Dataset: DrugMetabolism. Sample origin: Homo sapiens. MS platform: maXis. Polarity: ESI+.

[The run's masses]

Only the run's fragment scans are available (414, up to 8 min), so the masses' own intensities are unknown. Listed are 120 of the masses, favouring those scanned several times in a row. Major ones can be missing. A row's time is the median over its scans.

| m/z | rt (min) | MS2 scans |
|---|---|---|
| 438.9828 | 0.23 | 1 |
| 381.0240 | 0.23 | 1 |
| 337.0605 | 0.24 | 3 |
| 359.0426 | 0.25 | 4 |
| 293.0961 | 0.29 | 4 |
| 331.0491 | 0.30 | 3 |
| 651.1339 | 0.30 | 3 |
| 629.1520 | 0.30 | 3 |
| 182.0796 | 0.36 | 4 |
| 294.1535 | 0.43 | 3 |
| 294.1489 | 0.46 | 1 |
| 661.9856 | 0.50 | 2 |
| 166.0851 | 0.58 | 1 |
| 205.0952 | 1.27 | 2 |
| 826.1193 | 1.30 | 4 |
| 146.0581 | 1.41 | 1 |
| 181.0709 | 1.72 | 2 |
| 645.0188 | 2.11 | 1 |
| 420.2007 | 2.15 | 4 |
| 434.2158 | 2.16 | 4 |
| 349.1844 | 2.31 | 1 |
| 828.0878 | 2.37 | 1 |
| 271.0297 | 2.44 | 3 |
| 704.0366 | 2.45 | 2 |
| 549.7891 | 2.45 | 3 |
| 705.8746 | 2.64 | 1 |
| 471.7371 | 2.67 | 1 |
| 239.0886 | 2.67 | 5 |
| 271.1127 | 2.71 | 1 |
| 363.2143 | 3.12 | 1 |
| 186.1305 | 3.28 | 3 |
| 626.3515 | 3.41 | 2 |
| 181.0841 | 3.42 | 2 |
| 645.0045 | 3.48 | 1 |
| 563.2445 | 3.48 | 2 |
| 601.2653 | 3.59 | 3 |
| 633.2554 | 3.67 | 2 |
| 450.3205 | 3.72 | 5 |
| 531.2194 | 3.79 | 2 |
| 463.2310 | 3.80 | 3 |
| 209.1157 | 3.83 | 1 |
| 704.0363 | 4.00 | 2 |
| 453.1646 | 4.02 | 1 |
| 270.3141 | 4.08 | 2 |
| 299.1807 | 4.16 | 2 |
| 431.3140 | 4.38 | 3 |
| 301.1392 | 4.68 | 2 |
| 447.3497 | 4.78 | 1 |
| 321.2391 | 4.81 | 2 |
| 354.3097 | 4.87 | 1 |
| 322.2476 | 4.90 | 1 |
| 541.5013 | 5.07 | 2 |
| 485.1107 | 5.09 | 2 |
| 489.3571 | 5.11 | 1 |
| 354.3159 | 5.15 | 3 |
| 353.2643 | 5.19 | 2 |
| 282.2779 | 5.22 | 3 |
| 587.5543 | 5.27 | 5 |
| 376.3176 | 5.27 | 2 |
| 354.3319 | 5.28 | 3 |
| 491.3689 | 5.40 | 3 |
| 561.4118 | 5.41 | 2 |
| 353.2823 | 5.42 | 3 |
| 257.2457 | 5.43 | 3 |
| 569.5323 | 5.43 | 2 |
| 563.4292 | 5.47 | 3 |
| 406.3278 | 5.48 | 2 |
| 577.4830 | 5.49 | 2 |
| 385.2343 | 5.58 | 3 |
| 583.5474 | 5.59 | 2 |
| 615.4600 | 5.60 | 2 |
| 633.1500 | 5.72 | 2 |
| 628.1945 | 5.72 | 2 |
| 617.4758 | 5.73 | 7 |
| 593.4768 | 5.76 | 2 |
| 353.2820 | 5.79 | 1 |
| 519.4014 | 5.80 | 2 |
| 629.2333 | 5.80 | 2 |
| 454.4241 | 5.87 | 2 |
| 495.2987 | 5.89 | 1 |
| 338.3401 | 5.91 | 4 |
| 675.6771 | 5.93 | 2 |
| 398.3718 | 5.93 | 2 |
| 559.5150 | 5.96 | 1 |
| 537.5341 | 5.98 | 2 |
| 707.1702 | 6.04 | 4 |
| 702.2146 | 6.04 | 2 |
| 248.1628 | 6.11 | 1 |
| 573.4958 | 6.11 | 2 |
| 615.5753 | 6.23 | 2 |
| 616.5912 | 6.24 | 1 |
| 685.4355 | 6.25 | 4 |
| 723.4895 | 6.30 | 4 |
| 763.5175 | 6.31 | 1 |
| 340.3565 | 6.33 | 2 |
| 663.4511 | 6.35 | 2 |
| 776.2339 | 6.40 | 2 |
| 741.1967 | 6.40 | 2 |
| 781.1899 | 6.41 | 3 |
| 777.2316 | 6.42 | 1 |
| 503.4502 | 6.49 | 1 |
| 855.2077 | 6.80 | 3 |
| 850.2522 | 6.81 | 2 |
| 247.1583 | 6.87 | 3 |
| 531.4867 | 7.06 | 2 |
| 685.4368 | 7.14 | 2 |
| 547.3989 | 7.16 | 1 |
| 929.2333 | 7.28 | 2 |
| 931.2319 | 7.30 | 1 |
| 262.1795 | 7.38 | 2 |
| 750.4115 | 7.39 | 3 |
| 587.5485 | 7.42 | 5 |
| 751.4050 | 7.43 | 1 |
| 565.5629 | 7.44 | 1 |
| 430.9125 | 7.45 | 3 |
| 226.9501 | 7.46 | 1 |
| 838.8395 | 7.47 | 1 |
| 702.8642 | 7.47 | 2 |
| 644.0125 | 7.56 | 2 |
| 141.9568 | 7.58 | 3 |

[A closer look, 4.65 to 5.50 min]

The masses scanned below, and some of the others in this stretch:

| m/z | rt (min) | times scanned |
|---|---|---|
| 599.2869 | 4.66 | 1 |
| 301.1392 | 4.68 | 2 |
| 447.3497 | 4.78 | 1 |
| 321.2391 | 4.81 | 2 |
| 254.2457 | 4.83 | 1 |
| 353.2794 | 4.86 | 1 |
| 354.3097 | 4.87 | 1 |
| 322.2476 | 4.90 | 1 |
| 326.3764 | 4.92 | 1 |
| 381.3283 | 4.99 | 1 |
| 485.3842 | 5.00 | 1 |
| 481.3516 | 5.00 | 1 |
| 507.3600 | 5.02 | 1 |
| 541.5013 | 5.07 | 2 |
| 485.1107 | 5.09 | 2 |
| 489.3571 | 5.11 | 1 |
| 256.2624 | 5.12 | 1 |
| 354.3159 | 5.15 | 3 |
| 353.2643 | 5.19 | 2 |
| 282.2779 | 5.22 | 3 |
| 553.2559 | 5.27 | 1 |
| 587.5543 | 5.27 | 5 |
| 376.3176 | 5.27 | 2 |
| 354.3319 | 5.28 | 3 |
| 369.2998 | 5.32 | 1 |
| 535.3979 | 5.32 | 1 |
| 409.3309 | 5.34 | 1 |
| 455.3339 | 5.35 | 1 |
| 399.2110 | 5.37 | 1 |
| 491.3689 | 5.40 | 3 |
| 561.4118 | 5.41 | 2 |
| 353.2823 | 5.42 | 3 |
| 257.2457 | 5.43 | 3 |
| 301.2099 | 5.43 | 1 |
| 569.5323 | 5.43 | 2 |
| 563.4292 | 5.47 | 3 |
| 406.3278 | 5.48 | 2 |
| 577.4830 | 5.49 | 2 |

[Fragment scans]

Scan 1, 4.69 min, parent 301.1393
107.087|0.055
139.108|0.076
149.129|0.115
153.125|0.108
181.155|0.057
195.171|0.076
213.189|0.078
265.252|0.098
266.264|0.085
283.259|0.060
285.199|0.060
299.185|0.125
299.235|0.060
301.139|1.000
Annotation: Tentative composition C16H22NaO4+. A better scan would help confirm this.

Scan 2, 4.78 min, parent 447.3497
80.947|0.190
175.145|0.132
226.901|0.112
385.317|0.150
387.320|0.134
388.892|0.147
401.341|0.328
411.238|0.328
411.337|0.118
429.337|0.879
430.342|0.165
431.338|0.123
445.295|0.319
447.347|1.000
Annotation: Precursor loses H2O to 429.337, CH2O2 to 401.341. Formula: undetermined. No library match.

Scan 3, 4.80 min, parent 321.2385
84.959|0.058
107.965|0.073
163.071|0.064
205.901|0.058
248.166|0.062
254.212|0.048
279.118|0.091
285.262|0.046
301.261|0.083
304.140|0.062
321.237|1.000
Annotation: Tentative composition C20H33O3+. A better scan would help confirm this.

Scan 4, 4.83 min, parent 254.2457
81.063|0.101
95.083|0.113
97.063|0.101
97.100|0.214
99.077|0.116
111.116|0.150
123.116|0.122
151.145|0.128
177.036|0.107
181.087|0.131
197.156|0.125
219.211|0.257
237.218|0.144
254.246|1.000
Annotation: Precursor loses NH3 to 237.218. Assigned product ions: 237.218 C16H29O+, 219.211 C16H27+, 123.116 C9H15+, 111.116 C8H15+, 97.100 C7H13+. Tentative composition C16H32NO+.

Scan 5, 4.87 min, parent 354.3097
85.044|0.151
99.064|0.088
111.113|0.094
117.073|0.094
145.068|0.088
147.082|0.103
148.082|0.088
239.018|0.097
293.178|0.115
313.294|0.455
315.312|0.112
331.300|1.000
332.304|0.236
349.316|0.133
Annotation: Composition C23H41NNa+; not identified further. This ion alone may not settle the call. Some main peaks are unassigned, so the spectrum may be mixed.

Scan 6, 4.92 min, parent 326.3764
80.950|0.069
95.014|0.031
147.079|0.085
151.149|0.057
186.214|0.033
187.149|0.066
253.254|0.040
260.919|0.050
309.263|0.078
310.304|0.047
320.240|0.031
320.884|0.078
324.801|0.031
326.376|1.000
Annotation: Tentative composition C22H48N+. A better scan would help confirm this.

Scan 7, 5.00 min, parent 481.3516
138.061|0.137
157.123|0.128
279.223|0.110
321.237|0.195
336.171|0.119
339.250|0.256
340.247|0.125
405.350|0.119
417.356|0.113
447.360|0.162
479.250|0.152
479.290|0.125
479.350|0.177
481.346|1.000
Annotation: Precursor loses H2S to 447.360. By mass alone: 157.123 C9H17O2+. Formula: undetermined. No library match.

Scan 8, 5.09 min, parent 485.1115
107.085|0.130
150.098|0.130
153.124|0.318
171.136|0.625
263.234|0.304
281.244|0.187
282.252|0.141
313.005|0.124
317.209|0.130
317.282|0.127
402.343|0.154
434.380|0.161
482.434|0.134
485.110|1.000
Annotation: Composition C23H21F3N2NaO3S+; not identified further. This ion alone may not settle the call.

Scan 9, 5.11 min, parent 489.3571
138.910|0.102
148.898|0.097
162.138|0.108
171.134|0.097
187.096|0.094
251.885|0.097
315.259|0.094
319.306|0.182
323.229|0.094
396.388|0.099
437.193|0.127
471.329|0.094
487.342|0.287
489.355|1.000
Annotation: Tentative composition C30H49O5+.

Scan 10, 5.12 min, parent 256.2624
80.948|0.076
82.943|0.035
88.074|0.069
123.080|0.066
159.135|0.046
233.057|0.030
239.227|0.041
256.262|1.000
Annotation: Tentative composition C16H34NO+. A better scan would help confirm this.

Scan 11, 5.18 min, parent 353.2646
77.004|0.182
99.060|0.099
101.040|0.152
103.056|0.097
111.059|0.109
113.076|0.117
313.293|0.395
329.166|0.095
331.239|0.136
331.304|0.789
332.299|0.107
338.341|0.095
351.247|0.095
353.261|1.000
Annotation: Tentative composition C19H38NaO4+. This ion alone may not settle the call. Some main peaks are unassigned, so the spectrum may be mixed.

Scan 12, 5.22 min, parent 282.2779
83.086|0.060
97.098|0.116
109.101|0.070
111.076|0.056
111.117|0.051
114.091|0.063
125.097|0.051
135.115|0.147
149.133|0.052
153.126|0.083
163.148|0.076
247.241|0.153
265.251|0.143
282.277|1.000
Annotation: Precursor loses NH3 to 265.251, H2O + NH3 to 247.241. Probably FA 18:1 amide, C18H35NO, as [M+H]+.

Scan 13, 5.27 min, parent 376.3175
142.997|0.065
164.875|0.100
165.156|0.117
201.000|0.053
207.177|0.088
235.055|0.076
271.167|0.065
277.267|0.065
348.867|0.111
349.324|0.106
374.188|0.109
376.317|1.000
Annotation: Tentative composition C24H42NO2+. A better scan would help confirm this.

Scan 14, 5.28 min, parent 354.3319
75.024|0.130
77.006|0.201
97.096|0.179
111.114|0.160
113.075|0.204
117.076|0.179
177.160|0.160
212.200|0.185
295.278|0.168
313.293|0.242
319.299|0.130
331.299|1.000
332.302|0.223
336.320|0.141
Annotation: Precursor loses H2O to 336.320. Formula: undetermined. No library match.

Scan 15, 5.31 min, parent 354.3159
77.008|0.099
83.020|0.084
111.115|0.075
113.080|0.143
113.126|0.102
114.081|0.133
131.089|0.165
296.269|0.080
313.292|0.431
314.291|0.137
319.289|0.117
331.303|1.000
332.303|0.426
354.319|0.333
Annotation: By mass alone: 111.115 C8H15+. Formula: undetermined. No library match.

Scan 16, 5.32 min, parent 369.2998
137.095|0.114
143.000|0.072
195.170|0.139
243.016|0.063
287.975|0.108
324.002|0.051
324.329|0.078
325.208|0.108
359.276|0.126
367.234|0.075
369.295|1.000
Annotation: Composition C20H42NaO4+; not identified further. This ion alone may not settle the call.

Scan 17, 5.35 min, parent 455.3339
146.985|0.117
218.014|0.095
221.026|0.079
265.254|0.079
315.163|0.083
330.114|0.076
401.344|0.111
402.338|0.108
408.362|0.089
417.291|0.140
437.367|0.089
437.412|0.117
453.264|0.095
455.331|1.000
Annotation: Composition C24H48NaO6+; not identified further. This ion alone may not settle the call.

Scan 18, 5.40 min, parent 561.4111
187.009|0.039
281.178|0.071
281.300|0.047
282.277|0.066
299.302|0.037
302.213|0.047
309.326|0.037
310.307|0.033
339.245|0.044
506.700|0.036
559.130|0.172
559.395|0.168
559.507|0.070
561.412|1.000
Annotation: Tentative composition C32H58NaO6+. A better scan would help confirm this.

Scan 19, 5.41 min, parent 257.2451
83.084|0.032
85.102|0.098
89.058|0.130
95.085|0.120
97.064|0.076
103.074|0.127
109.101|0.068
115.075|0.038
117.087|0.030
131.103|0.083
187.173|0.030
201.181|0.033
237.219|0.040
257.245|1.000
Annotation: Precursor loses C4H8 to 201.181. By mass alone: 89.058 C4H9O2+, 85.102 C6H13+, 83.084 C6H11+. Formula: undetermined. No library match.

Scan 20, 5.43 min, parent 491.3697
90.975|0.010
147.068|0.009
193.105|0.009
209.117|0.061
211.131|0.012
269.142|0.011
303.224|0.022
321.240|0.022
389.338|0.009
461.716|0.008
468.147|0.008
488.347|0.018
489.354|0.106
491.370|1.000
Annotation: Tentative composition C30H51O5+. A better scan would help confirm this.

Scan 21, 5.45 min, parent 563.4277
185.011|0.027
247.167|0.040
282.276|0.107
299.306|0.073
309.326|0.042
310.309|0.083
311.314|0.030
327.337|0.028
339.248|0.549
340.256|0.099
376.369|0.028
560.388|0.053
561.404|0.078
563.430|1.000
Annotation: Ion C32H60NaO6+, likely [M+Na]+ of C32H60O6; structure open. A better scan would help confirm this.

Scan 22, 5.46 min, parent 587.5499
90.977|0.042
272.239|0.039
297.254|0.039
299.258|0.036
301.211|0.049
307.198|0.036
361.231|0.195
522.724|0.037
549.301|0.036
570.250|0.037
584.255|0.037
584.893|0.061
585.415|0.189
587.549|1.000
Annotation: Composition C36H72N2NaO2+; not identified further. This ion alone may not settle the call.

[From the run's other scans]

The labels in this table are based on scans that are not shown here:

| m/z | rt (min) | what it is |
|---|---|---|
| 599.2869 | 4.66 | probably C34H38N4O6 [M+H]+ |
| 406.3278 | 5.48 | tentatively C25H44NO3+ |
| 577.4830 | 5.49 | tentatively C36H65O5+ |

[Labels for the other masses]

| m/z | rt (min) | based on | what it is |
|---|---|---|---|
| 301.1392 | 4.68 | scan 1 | tentatively C16H22NaO4+ |
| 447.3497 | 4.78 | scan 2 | unknown |
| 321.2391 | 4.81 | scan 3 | tentatively C20H33O3+ |
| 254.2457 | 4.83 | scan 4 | tentatively C16H32NO+ |
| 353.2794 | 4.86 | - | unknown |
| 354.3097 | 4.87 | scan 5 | probably C23H41NNa+ (the spectrum may be mixed) |
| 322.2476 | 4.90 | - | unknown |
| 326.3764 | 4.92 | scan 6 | tentatively C22H48N+ |
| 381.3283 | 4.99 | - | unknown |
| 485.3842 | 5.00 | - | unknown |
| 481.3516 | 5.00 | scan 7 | unknown |
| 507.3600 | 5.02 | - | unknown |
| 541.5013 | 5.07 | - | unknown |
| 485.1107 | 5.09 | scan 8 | probably C23H21F3N2NaO3S+ |
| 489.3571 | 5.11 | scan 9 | tentatively C30H49O5+ |
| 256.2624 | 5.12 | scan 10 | tentatively C16H34NO+ |
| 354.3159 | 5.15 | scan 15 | unknown |
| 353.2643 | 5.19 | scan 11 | tentatively C19H38NaO4+ (the spectrum may be mixed) |
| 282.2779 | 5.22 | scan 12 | likely FA 18:1 amide, C18H35NO [M+H]+, usually a lab contaminant |
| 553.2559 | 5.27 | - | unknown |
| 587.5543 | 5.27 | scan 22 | probably C36H72N2NaO2+ |
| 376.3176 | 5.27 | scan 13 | tentatively C24H42NO2+ |
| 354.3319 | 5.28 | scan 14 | unknown |
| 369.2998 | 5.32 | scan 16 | probably C20H42NaO4+ |
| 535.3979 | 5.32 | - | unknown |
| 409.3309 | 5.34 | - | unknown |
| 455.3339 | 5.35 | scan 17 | probably C24H48NaO6+ |
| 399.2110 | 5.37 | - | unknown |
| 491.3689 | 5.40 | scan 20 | tentatively C30H51O5+ |
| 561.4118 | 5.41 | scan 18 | tentatively C32H58NaO6+ |
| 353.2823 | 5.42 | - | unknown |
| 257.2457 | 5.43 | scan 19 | unknown |
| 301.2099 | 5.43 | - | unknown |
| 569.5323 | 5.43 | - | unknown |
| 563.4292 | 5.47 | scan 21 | probably C32H60O6 [M+Na]+ |